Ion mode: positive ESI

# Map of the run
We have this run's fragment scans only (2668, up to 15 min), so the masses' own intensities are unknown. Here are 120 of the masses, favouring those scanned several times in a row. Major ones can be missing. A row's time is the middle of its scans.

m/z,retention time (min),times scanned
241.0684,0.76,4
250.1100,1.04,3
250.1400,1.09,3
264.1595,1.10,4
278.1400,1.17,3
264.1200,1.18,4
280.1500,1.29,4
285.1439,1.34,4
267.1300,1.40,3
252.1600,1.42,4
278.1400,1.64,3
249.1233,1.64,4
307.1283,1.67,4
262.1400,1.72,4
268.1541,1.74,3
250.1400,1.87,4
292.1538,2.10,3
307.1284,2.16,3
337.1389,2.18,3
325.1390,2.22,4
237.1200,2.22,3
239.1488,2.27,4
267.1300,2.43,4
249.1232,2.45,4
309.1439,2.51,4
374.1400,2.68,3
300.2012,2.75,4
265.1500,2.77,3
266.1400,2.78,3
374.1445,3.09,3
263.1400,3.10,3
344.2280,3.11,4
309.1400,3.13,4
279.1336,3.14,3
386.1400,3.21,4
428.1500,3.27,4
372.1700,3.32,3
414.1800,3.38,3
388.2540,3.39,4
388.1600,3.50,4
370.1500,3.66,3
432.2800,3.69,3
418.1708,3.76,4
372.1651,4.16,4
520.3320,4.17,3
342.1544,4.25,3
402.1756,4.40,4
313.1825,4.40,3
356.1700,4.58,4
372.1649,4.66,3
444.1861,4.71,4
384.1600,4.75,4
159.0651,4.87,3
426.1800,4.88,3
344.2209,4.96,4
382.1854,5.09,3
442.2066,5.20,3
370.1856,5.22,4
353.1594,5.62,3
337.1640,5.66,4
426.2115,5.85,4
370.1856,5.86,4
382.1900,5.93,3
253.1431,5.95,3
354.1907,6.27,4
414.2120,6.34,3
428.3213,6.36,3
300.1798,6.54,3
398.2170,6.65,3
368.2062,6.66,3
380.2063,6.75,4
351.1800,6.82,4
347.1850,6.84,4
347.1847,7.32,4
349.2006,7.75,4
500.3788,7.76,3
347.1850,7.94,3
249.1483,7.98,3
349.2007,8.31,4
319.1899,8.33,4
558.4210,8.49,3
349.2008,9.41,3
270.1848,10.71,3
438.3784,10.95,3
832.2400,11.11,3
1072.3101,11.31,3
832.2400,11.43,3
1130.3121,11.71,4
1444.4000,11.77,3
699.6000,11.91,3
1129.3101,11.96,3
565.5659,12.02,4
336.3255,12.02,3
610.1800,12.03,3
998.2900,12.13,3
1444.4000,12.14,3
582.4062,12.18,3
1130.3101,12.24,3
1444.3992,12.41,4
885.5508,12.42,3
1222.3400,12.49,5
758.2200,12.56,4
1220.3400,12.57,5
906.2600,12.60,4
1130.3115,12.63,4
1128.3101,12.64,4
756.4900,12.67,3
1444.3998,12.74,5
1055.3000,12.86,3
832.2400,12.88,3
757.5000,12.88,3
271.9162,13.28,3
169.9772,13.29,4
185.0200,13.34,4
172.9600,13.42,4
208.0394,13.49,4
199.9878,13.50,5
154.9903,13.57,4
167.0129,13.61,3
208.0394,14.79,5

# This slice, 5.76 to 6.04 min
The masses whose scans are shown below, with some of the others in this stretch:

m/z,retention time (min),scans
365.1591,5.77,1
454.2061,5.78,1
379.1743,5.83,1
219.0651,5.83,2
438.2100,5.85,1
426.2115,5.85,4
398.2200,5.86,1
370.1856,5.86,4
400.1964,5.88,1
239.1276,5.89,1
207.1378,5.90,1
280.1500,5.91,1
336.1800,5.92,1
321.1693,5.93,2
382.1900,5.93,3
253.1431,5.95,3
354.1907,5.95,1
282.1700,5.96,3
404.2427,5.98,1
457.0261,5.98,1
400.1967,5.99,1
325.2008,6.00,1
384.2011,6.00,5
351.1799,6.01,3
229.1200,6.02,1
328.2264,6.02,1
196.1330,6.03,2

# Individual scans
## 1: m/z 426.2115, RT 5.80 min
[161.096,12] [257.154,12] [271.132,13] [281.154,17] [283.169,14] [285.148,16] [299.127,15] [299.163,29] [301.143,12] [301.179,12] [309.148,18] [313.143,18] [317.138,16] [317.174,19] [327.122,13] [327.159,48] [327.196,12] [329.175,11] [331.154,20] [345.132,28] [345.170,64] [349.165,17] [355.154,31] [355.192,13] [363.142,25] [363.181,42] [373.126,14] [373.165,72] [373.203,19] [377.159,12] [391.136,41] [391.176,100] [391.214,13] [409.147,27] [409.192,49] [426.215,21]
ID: C21H32NO8+; most likely C21H28O8 as [M+NH4]+. No structure assigned. Estimated probability 0.95.
Peak formulas, by exact mass:
  426.215: precursor
  391.176: C21H27O7+ (loss of H2O + NH3)
  377.159: C20H25O7+
  373.165: C21H25O6+ (loss of 2 H2O + NH3)
  363.142: C19H23O7+
  355.154: C21H23O5+
  349.165: C19H25O6+ (loss of C2H7NO2)
  345.170: C20H25O5+
  345.132: C19H21O6+
  331.154: C19H23O5+
  329.175: C20H25O4+
  327.159: C20H23O4+
  327.122: C19H19O5+
  317.174: C19H25O4+
  317.138: C18H21O5+
  313.143: C19H21O4+
  309.148: C20H21O3+
  301.179: C19H25O3+
  301.143: C18H21O4+
  299.163: C19H23O3+
  299.127: C18H19O4+
  285.148: C18H21O3+
  283.169: C19H23O2+
  281.154: C19H21O2+
  257.154: C17H21O2+
  161.096: C11H13O+

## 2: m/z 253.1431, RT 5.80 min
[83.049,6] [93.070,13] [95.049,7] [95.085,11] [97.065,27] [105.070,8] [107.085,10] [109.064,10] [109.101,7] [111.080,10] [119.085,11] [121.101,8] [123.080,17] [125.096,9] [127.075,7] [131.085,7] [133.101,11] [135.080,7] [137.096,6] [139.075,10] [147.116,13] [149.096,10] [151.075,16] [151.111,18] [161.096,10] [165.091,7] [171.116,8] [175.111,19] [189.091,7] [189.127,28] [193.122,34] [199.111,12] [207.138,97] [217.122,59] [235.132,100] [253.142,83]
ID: C14H21O4+; most likely C14H20O4 as [M+H]+. No structure assigned. Estimated probability 0.98.
Peak formulas, by exact mass:
  253.142: precursor
  235.132: C14H19O3+ (loss of H2O)
  217.122: C14H17O2+ (loss of 2 H2O)
  207.138: C13H19O2+ (loss of CH2O2)
  199.111: C14H15O+ (loss of 3 H2O)
  193.122: C12H17O2+ (loss of C2H4O2)
  189.127: C13H17O+ (loss of CH2O2 + H2O)
  189.091: C12H13O2+
  175.111: C12H15O+ (loss of C2H6O3)
  171.116: C13H15+
  165.091: C10H13O2+ (loss of C4H8O2)
  161.096: C11H13O+ (loss of C3H8O3)
  151.111: C10H15O+
  151.075: C9H11O2+
  149.096: C10H13O+
  147.116: C11H15+
  139.075: C8H11O2+
  137.096: C9H13O+
  135.080: C9H11O+
  133.101: C10H13+
  131.085: C10H11+
  127.075: C7H11O2+
  125.096: C8H13O+
  123.080: C8H11O+
  121.101: C9H13+
  119.085: C9H11+
  111.080: C7H11O+
  109.101: C8H13+
  109.064: C7H9O+
  107.085: C8H11+
  105.070: C8H9+
  97.065: C6H9O+
  95.085: C7H11+
  95.049: C6H7O+
  93.070: C7H9+
  83.049: C5H7O+

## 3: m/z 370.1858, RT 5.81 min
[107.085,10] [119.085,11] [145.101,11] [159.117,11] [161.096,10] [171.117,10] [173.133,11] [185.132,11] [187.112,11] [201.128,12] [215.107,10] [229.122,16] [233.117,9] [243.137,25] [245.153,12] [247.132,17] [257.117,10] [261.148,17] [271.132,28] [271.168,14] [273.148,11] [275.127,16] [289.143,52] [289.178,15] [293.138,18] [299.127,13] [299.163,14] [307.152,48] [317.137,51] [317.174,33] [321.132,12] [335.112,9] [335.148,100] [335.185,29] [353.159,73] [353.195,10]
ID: C18H28NO7+; most likely C18H24O7 as [M+NH4]+. No structure assigned. Estimated probability 0.98.
Peak formulas, by exact mass:
  353.159: C18H25O7+ (loss of NH3)
  335.148: C18H23O6+ (loss of H2O + NH3)
  321.132: C17H21O6+
  317.137: C18H21O5+ (loss of 2 H2O + NH3)
  307.152: C17H23O5+ (loss of CH5NO2)
  299.127: C18H19O4+
  293.138: C16H21O5+ (loss of C2H7NO2)
  289.143: C17H21O4+
  275.127: C16H19O4+
  273.148: C17H21O3+
  271.132: C17H19O3+
  261.148: C16H21O3+
  257.117: C16H17O3+
  247.132: C15H19O3+
  245.153: C16H21O2+
  243.137: C16H19O2+
  233.117: C14H17O3+
  229.122: C15H17O2+
  201.128: C14H17O+
  187.112: C13H15O+
  185.132: C14H17+
  173.133: C13H17+
  171.117: C13H15+
  161.096: C11H13O+
  159.117: C12H15+
  119.085: C9H11+
  107.085: C8H11+

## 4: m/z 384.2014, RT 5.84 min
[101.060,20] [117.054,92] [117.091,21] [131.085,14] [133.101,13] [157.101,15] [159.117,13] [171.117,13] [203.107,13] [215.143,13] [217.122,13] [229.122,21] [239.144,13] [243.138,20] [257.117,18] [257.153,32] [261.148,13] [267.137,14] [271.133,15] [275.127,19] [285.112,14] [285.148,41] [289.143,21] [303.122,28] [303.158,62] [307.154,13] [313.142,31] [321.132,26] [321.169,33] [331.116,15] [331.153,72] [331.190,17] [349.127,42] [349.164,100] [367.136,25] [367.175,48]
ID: C19H30NO7+; most likely C19H26O7 as [M+NH4]+. No structure assigned. Estimated probability 0.97.
Peak formulas, by exact mass:
  367.175: C19H27O7+ (loss of NH3)
  349.164: C19H25O6+ (loss of H2O + NH3)
  331.153: C19H23O5+ (loss of 2 H2O + NH3)
  321.169: C18H25O5+ (loss of CH5NO2)
  321.132: C17H21O6+
  313.142: C19H21O4+
  307.154: C17H23O5+ (loss of C2H7NO2)
  303.158: C18H23O4+
  303.122: C17H19O5+
  289.143: C17H21O4+
  285.148: C18H21O3+
  285.112: C17H17O4+
  275.127: C16H19O4+
  271.133: C17H19O3+
  267.137: C18H19O2+
  261.148: C16H21O3+
  257.153: C17H21O2+
  257.117: C16H17O3+
  243.138: C16H19O2+
  239.144: C17H19O+
  217.122: C14H17O2+
  215.143: C15H19O+
  203.107: C13H15O2+
  171.117: C13H15+
  159.117: C12H15+
  157.101: C12H13+
  133.101: C10H13+
  131.085: C10H11+
  117.091: C6H13O2+
  117.054: C5H9O3+
  101.060: C5H9O2+

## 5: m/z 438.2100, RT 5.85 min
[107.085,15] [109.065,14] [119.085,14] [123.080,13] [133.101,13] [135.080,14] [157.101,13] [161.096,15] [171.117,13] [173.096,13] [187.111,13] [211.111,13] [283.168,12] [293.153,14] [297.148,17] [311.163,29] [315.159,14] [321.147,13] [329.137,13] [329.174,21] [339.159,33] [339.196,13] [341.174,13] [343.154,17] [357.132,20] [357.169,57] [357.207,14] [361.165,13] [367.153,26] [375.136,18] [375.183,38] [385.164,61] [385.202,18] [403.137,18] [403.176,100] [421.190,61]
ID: C22H32NO8+; most likely C22H28O8 as [M+NH4]+. No structure assigned. Estimated probability 0.93.
Peak formulas, by exact mass:
  403.176: C22H27O7+ (loss of H2O + NH3)
  385.164: C22H25O6+ (loss of 2 H2O + NH3)
  367.153: C22H23O5+
  361.165: C20H25O6+ (loss of C2H7NO2)
  357.169: C21H25O5+
  357.132: C20H21O6+
  343.154: C20H23O5+
  341.174: C21H25O4+
  339.159: C21H23O4+
  329.174: C20H25O4+
  329.137: C19H21O5+
  321.147: C21H21O3+
  315.159: C19H23O4+
  311.163: C20H23O3+
  297.148: C19H21O3+
  293.153: C20H21O2+
  283.168: C19H23O2+
  211.111: C15H15O+
  187.111: C13H15O+
  173.096: C12H13O+
  171.117: C13H15+
  161.096: C11H13O+
  157.101: C12H13+
  135.080: C9H11O+
  133.101: C10H13+
  123.080: C8H11O+
  119.085: C9H11+
  109.065: C7H9O+
  107.085: C8H11+

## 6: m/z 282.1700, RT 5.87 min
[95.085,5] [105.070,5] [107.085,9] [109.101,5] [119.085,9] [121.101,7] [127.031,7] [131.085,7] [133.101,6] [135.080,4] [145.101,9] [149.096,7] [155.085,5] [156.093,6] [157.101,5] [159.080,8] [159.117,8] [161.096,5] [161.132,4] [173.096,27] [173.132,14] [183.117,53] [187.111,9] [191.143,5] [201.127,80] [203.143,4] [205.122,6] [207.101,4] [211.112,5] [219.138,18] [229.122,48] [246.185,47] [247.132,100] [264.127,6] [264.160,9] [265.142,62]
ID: C15H24NO4+; most likely C15H20O4 as [M+NH4]+. No structure assigned. Estimated probability 0.96. Likely class: Prenol lipids.
Peak formulas, by exact mass:
  265.142: C15H21O4+ (loss of NH3)
  247.132: C15H19O3+ (loss of H2O + NH3)
  229.122: C15H17O2+ (loss of 2 H2O + NH3)
  219.138: C14H19O2+ (loss of CH5NO2)
  211.112: C15H15O+
  207.101: C12H15O3+ (loss of C3H9NO)
  205.122: C13H17O2+ (loss of C2H7NO2)
  203.143: C14H19O+ (loss of CH5NO3)
  201.127: C14H17O+
  191.143: C13H19O+ (loss of C2H5NO3)
  187.111: C13H15O+
  183.117: C14H15+
  173.132: C13H17+
  173.096: C12H13O+
  161.132: C12H17+
  161.096: C11H13O+
  159.117: C12H15+
  157.101: C12H13+
  155.085: C12H11+
  149.096: C10H13O+
  135.080: C9H11O+
  133.101: C10H13+
  131.085: C10H11+
  121.101: C9H13+
  119.085: C9H11+
  109.101: C8H13+
  107.085: C8H11+
  105.070: C8H9+
  95.085: C7H11+

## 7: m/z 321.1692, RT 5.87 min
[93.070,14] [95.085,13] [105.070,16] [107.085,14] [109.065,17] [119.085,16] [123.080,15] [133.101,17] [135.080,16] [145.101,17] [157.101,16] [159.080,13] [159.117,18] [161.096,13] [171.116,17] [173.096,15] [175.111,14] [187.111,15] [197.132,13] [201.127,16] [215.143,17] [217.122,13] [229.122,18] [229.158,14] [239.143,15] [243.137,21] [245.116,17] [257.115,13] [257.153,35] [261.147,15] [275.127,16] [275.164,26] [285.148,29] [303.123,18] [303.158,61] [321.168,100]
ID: Ion formula C18H25O5+; adduct and structure open. Estimated probability 1.00.
Peak formulas, by exact mass:
  321.168: precursor
  303.158: C18H23O4+ (loss of H2O)
  285.148: C18H21O3+ (loss of 2 H2O)
  275.164: C17H23O3+ (loss of CH2O2)
  275.127: C16H19O4+ (loss of C2H6O)
  257.153: C17H21O2+ (loss of CH2O2 + H2O)
  245.116: C15H17O3+ (loss of C3H8O2)
  243.137: C16H19O2+ (loss of C2H6O3)
  239.143: C17H19O+
  229.158: C16H21O+ (loss of C2H4O4)
  229.122: C15H17O2+ (loss of C3H8O3)
  217.122: C14H17O2+
  215.143: C15H19O+
  201.127: C14H17O+
  197.132: C15H17+
  187.111: C13H15O+
  175.111: C12H15O+
  173.096: C12H13O+
  171.116: C13H15+
  161.096: C11H13O+
  159.117: C12H15+
  159.080: C11H11O+
  157.101: C12H13+
  135.080: C9H11O+
  133.101: C10H13+
  123.080: C8H11O+
  119.085: C9H11+
  109.065: C7H9O+
  107.085: C8H11+
  105.070: C8H9+
  95.085: C7H11+
  93.070: C7H9+

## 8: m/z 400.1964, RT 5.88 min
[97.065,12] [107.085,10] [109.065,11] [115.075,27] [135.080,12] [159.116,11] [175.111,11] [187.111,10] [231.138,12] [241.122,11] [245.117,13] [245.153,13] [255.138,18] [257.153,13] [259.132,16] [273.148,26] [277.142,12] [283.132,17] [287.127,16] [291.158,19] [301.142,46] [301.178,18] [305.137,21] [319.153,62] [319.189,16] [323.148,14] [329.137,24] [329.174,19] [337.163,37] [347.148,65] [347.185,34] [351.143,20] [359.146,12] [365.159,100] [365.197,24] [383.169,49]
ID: C19H30NO8+; most likely C19H26O8 as [M+NH4]+. No structure assigned. Estimated probability 0.95.
Peak formulas, by exact mass:
  383.169: C19H27O8+ (loss of NH3)
  365.159: C19H25O7+ (loss of H2O + NH3)
  351.143: C18H23O7+
  347.148: C19H23O6+ (loss of 2 H2O + NH3)
  337.163: C18H25O6+ (loss of CH5NO2)
  329.137: C19H21O5+
  323.148: C17H23O6+ (loss of C2H7NO2)
  319.153: C18H23O5+
  305.137: C17H21O5+
  301.142: C18H21O4+
  291.158: C17H23O4+
  287.127: C17H19O4+
  283.132: C18H19O3+
  277.142: C16H21O4+
  273.148: C17H21O3+
  259.132: C16H19O3+
  257.153: C17H21O2+
  255.138: C17H19O2+
  245.153: C16H21O2+
  241.122: C16H17O2+
  231.138: C15H19O2+
  187.111: C13H15O+
  175.111: C12H15O+
  159.116: C12H15+
  135.080: C9H11O+
  115.075: C6H11O2+
  109.065: C7H9O+
  107.085: C8H11+
  97.065: C6H9O+

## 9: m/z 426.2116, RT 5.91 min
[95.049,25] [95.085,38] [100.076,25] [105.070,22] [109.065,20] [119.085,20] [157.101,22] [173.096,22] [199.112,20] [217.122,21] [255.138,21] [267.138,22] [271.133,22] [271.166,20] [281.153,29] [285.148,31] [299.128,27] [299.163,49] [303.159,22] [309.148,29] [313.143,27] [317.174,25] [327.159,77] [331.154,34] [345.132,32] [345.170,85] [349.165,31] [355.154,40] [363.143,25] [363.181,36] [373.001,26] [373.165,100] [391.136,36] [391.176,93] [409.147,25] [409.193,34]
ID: Ion formula C21H32NO8+; adduct and structure open. Estimated probability 1.00.
Peak formulas, by exact mass:
  391.176: C21H27O7+ (loss of H2O + NH3)
  373.165: C21H25O6+ (loss of 2 H2O + NH3)
  363.181: C20H27O6+ (loss of CH5NO2)
  363.143: C19H23O7+
  355.154: C21H23O5+
  349.165: C19H25O6+ (loss of C2H7NO2)
  345.170: C20H25O5+
  345.132: C19H21O6+
  331.154: C19H23O5+
  327.159: C20H23O4+
  317.174: C19H25O4+
  313.143: C19H21O4+
  309.148: C20H21O3+
  303.159: C18H23O4+
  299.163: C19H23O3+
  299.128: C18H19O4+
  285.148: C18H21O3+
  281.153: C19H21O2+
  267.138: C18H19O2+
  217.122: C14H17O2+
  199.112: C14H15O+
  173.096: C12H13O+
  157.101: C12H13+
  119.085: C9H11+
  109.065: C7H9O+
  105.070: C8H9+
  95.085: C7H11+
  95.049: C6H7O+

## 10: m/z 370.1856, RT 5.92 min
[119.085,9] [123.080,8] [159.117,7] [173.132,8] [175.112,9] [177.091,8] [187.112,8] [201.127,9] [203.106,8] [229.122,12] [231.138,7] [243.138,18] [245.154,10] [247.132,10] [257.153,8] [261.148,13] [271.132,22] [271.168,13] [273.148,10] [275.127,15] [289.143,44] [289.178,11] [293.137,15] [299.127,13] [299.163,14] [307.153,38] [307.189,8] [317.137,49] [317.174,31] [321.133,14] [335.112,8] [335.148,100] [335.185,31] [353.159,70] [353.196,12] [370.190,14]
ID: C18H28NO7+; most likely C18H24O7 as [M+NH4]+. No structure assigned. Estimated probability 0.96.
Peak formulas, by exact mass:
  353.159: C18H25O7+ (loss of NH3)
  335.148: C18H23O6+ (loss of H2O + NH3)
  321.133: C17H21O6+
  317.137: C18H21O5+ (loss of 2 H2O + NH3)
  307.153: C17H23O5+ (loss of CH5NO2)
  299.127: C18H19O4+
  293.137: C16H21O5+ (loss of C2H7NO2)
  289.143: C17H21O4+
  275.127: C16H19O4+
  273.148: C17H21O3+
  271.132: C17H19O3+
  261.148: C16H21O3+
  257.153: C17H21O2+
  247.132: C15H19O3+
  245.154: C16H21O2+
  243.138: C16H19O2+
  231.138: C15H19O2+
  229.122: C15H17O2+
  203.106: C13H15O2+
  201.127: C14H17O+
  187.112: C13H15O+
  177.091: C11H13O2+
  175.112: C12H15O+
  173.132: C13H17+
  159.117: C12H15+
  123.080: C8H11O+
  119.085: C9H11+

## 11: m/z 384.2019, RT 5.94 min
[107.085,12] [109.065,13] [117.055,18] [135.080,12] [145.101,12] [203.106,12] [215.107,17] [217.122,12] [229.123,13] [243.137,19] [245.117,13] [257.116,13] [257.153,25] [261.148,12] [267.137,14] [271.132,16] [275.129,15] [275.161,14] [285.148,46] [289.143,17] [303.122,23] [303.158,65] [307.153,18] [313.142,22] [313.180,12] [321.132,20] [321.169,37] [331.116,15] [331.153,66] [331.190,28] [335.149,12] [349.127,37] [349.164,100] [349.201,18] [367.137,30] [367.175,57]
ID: C19H30NO7+; most likely C19H26O7 as [M+NH4]+. No structure assigned. Estimated probability 0.97.
Peak formulas, by exact mass:
  367.175: C19H27O7+ (loss of NH3)
  349.164: C19H25O6+ (loss of H2O + NH3)
  335.149: C18H23O6+
  331.153: C19H23O5+ (loss of 2 H2O + NH3)
  321.169: C18H25O5+ (loss of CH5NO2)
  321.132: C17H21O6+
  313.142: C19H21O4+
  307.153: C17H23O5+ (loss of C2H7NO2)
  303.158: C18H23O4+
  303.122: C17H19O5+
  289.143: C17H21O4+
  285.148: C18H21O3+
  271.132: C17H19O3+
  267.137: C18H19O2+
  261.148: C16H21O3+
  257.153: C17H21O2+
  257.116: C16H17O3+
  243.137: C16H19O2+
  217.122: C14H17O2+
  203.106: C13H15O2+
  135.080: C9H11O+
  117.055: C5H9O3+
  109.065: C7H9O+
  107.085: C8H11+

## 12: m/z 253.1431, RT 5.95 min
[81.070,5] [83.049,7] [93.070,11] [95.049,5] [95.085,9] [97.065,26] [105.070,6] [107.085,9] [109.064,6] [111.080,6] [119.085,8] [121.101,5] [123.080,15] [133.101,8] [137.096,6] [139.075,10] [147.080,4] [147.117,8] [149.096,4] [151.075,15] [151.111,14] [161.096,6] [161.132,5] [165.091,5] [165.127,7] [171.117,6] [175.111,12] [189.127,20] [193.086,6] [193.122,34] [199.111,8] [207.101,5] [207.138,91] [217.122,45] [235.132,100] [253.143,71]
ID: C14H21O4+; most likely C14H20O4 as [M+H]+. No structure assigned. Estimated probability 0.98.
Peak formulas, by exact mass:
  253.143: precursor
  235.132: C14H19O3+ (loss of H2O)
  217.122: C14H17O2+ (loss of 2 H2O)
  207.138: C13H19O2+ (loss of CH2O2)
  207.101: C12H15O3+ (loss of C2H6O)
  199.111: C14H15O+ (loss of 3 H2O)
  193.122: C12H17O2+ (loss of C2H4O2)
  193.086: C11H13O3+ (loss of C3H8O)
  189.127: C13H17O+ (loss of CH2O2 + H2O)
  175.111: C12H15O+ (loss of C2H6O3)
  171.117: C13H15+
  165.127: C11H17O+ (loss of C3H4O3)
  165.091: C10H13O2+ (loss of C4H8O2)
  161.132: C12H17+ (loss of C2H4O4)
  161.096: C11H13O+ (loss of C3H8O3)
  151.111: C10H15O+
  151.075: C9H11O2+
  149.096: C10H13O+
  147.117: C11H15+
  147.080: C10H11O+
  139.075: C8H11O2+
  137.096: C9H13O+
  133.101: C10H13+
  123.080: C8H11O+
  121.101: C9H13+
  119.085: C9H11+
  111.080: C7H11O+
  109.064: C7H9O+
  107.085: C8H11+
  105.070: C8H9+
  97.065: C6H9O+
  95.085: C7H11+
  95.049: C6H7O+
  93.070: C7H9+
  83.049: C5H7O+
  81.070: C6H9+

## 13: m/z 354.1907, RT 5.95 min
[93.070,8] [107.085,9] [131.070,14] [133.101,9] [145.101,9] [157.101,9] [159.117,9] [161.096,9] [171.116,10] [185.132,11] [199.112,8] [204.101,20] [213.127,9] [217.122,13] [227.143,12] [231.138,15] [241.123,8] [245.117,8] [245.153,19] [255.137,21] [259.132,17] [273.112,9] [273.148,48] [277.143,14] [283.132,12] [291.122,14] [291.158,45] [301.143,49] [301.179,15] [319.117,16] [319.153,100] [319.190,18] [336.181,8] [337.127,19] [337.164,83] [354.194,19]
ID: Ion formula C18H28NO6+; adduct and structure open. Estimated probability 1.00.
Peak formulas, by exact mass:
  354.194: precursor
  337.164: C18H25O6+ (loss of NH3)
  319.153: C18H23O5+ (loss of H2O + NH3)
  301.143: C18H21O4+ (loss of 2 H2O + NH3)
  291.158: C17H23O4+ (loss of CH5NO2)
  291.122: C16H19O5+
  283.132: C18H19O3+
  277.143: C16H21O4+ (loss of C2H7NO2)
  273.148: C17H21O3+
  273.112: C16H17O4+
  259.132: C16H19O3+
  255.137: C17H19O2+
  245.153: C16H21O2+
  245.117: C15H17O3+
  241.123: C16H17O2+
  231.138: C15H19O2+
  227.143: C16H19O+
  217.122: C14H17O2+
  213.127: C15H17O+
  204.101: C12H14NO2+
  185.132: C14H17+
  171.116: C13H15+
  161.096: C11H13O+
  159.117: C12H15+
  157.101: C12H13+
  133.101: C10H13+
  131.070: C6H11O3+
  107.085: C8H11+
  93.070: C7H9+

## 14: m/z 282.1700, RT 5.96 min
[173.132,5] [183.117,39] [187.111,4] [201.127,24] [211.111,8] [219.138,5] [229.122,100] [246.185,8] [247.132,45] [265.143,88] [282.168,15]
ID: C15H24NO4+; most likely C15H20O4 as [M+NH4]+. No structure assigned. Estimated probability 0.99. Likely class: Prenol lipids.
Peak formulas, by exact mass:
  282.168: precursor
  265.143: C15H21O4+ (loss of NH3)
  247.132: C15H19O3+ (loss of H2O + NH3)
  229.122: C15H17O2+ (loss of 2 H2O + NH3)
  219.138: C14H19O2+ (loss of CH5NO2)
  211.111: C15H15O+
  201.127: C14H17O+
  187.111: C13H15O+
  183.117: C14H15+
  173.132: C13H17+

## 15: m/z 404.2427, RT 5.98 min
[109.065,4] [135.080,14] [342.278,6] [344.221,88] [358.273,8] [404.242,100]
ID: C23H34NO5+; most likely C23H33NO5 as [M+H]+. No structure assigned. Estimated probability 0.89.
Peak formulas, by exact mass:
  404.242: precursor
  344.221: C21H30NO3+ (loss of C2H4O2)
  135.080: C9H11O+
  109.065: C7H9O+

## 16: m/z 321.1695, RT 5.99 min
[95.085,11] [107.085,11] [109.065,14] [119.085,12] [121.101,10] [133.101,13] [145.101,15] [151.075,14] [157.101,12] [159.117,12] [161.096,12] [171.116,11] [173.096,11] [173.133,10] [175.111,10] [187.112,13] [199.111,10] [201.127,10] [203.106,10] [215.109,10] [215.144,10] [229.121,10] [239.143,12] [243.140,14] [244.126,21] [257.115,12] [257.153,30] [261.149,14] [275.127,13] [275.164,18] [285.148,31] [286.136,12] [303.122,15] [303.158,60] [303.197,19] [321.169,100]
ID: Ion formula C18H25O5+; adduct and structure open. Estimated probability 0.99.
Peak formulas, by exact mass:
  321.169: precursor
  303.158: C18H23O4+ (loss of H2O)
  285.148: C18H21O3+ (loss of 2 H2O)
  275.164: C17H23O3+ (loss of CH2O2)
  275.127: C16H19O4+ (loss of C2H6O)
  261.149: C16H21O3+ (loss of C2H4O2)
  257.153: C17H21O2+ (loss of CH2O2 + H2O)
  239.143: C17H19O+
  229.121: C15H17O2+ (loss of C3H8O3)
  203.106: C13H15O2+
  201.127: C14H17O+
  199.111: C14H15O+
  187.112: C13H15O+
  175.111: C12H15O+
  173.133: C13H17+
  173.096: C12H13O+
  171.116: C13H15+
  161.096: C11H13O+
  159.117: C12H15+
  157.101: C12H13+
  151.075: C9H11O2+
  133.101: C10H13+
  121.101: C9H13+
  119.085: C9H11+
  109.065: C7H9O+
  107.085: C8H11+
  95.085: C7H11+

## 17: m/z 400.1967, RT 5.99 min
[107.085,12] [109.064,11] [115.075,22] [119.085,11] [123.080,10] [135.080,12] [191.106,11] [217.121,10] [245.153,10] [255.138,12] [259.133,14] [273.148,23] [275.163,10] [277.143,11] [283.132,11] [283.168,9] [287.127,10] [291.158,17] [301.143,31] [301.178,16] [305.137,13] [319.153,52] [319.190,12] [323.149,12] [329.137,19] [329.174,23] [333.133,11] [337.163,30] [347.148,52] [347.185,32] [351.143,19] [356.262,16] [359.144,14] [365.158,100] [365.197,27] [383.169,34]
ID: C19H30NO8+; most likely C19H26O8 as [M+NH4]+. No structure assigned. Estimated probability 0.95.
Peak formulas, by exact mass:
  383.169: C19H27O8+ (loss of NH3)
  365.158: C19H25O7+ (loss of H2O + NH3)
  351.143: C18H23O7+
  347.148: C19H23O6+ (loss of 2 H2O + NH3)
  337.163: C18H25O6+ (loss of CH5NO2)
  333.133: C18H21O6+
  329.137: C19H21O5+
  323.149: C17H23O6+ (loss of C2H7NO2)
  319.153: C18H23O5+
  305.137: C17H21O5+
  301.143: C18H21O4+
  291.158: C17H23O4+
  287.127: C17H19O4+
  283.132: C18H19O3+
  277.143: C16H21O4+
  275.163: C17H23O3+
  273.148: C17H21O3+
  259.133: C16H19O3+
  255.138: C17H19O2+
  245.153: C16H21O2+
  217.121: C14H17O2+
  191.106: C12H15O2+
  135.080: C9H11O+
  123.080: C8H11O+
  119.085: C9H11+
  115.075: C6H11O2+
  109.064: C7H9O+
  107.085: C8H11+

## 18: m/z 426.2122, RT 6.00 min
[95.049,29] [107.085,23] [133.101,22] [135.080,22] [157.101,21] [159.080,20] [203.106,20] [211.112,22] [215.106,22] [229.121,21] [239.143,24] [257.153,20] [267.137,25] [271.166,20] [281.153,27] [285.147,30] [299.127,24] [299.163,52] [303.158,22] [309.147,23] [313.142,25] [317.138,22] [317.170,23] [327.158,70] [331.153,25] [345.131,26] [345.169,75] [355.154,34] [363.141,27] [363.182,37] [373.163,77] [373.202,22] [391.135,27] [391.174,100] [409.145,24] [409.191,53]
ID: C21H32NO8+; most likely C21H28O8 as [M+NH4]+. No structure assigned. Estimated probability 0.93.
Peak formulas, by exact mass:
  391.174: C21H27O7+ (loss of H2O + NH3)
  373.163: C21H25O6+ (loss of 2 H2O + NH3)
  355.154: C21H23O5+
  345.169: C20H25O5+
  331.153: C19H23O5+
  327.158: C20H23O4+
  317.138: C18H21O5+
  313.142: C19H21O4+
  309.147: C20H21O3+
  303.158: C18H23O4+
  299.163: C19H23O3+
  299.127: C18H19O4+
  285.147: C18H21O3+
  281.153: C19H21O2+
  267.137: C18H19O2+
  257.153: C17H21O2+
  229.121: C15H17O2+
  215.106: C14H15O2+
  211.112: C15H15O+
  203.106: C13H15O2+
  159.080: C11H11O+
  157.101: C12H13+
  135.080: C9H11O+
  133.101: C10H13+
  107.085: C8H11+
  95.049: C6H7O+

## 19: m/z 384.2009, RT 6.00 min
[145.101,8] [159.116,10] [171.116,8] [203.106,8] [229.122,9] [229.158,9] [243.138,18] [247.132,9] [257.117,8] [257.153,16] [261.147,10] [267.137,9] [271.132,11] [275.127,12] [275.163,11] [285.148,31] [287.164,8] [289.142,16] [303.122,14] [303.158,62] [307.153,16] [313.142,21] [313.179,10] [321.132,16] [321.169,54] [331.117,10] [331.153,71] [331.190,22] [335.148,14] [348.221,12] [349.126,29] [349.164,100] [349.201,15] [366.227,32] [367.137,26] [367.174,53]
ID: C19H30NO7+; most likely C19H26O7 as [M+NH4]+. No structure assigned. Estimated probability 0.96.
Peak formulas, by exact mass:
  367.174: C19H27O7+ (loss of NH3)
  349.164: C19H25O6+ (loss of H2O + NH3)
  335.148: C18H23O6+
  331.153: C19H23O5+ (loss of 2 H2O + NH3)
  321.169: C18H25O5+ (loss of CH5NO2)
  321.132: C17H21O6+
  313.142: C19H21O4+
  307.153: C17H23O5+ (loss of C2H7NO2)
  303.158: C18H23O4+
  303.122: C17H19O5+
  289.142: C17H21O4+
  287.164: C18H23O3+
  285.148: C18H21O3+
  275.163: C17H23O3+
  275.127: C16H19O4+
  271.132: C17H19O3+
  267.137: C18H19O2+
  261.147: C16H21O3+
  257.153: C17H21O2+
  257.117: C16H17O3+
  247.132: C15H19O3+
  243.138: C16H19O2+
  229.158: C16H21O+
  203.106: C13H15O2+
  171.116: C13H15+
  159.116: C12H15+

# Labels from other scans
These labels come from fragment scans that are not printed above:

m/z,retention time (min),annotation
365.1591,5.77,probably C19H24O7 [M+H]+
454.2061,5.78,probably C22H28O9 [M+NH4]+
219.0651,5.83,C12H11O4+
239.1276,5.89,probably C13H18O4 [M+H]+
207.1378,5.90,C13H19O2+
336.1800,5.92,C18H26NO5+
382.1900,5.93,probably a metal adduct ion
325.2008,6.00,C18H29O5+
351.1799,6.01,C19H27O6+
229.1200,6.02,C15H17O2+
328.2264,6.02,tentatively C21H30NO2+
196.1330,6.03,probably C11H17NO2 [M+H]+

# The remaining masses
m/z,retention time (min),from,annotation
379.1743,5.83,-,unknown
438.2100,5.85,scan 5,probably C22H28O8 [M+NH4]+
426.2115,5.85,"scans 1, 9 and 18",probably C21H28O8 [M+NH4]+
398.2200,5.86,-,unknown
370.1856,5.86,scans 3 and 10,probably C18H24O7 [M+NH4]+
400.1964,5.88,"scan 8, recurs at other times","probably C19H26O8 [M+NH4]+ (perhaps background, or a peak's tail)"
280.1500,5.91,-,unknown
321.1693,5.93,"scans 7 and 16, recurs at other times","C18H25O5+ (perhaps background, or a peak's tail)"
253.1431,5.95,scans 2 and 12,probably C14H20O4 [M+H]+
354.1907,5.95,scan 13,C18H28NO6+
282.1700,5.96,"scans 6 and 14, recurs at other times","probably C15H20O4 [M+NH4]+ (perhaps background, or a peak's tail)"
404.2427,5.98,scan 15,probably C23H33NO5 [M+H]+
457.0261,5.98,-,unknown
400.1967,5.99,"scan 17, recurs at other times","probably C19H26O8 [M+NH4]+ (perhaps background, or a peak's tail)"
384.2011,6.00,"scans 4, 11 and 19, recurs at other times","probably C19H26O7 [M+NH4]+ (perhaps background, or a peak's tail)"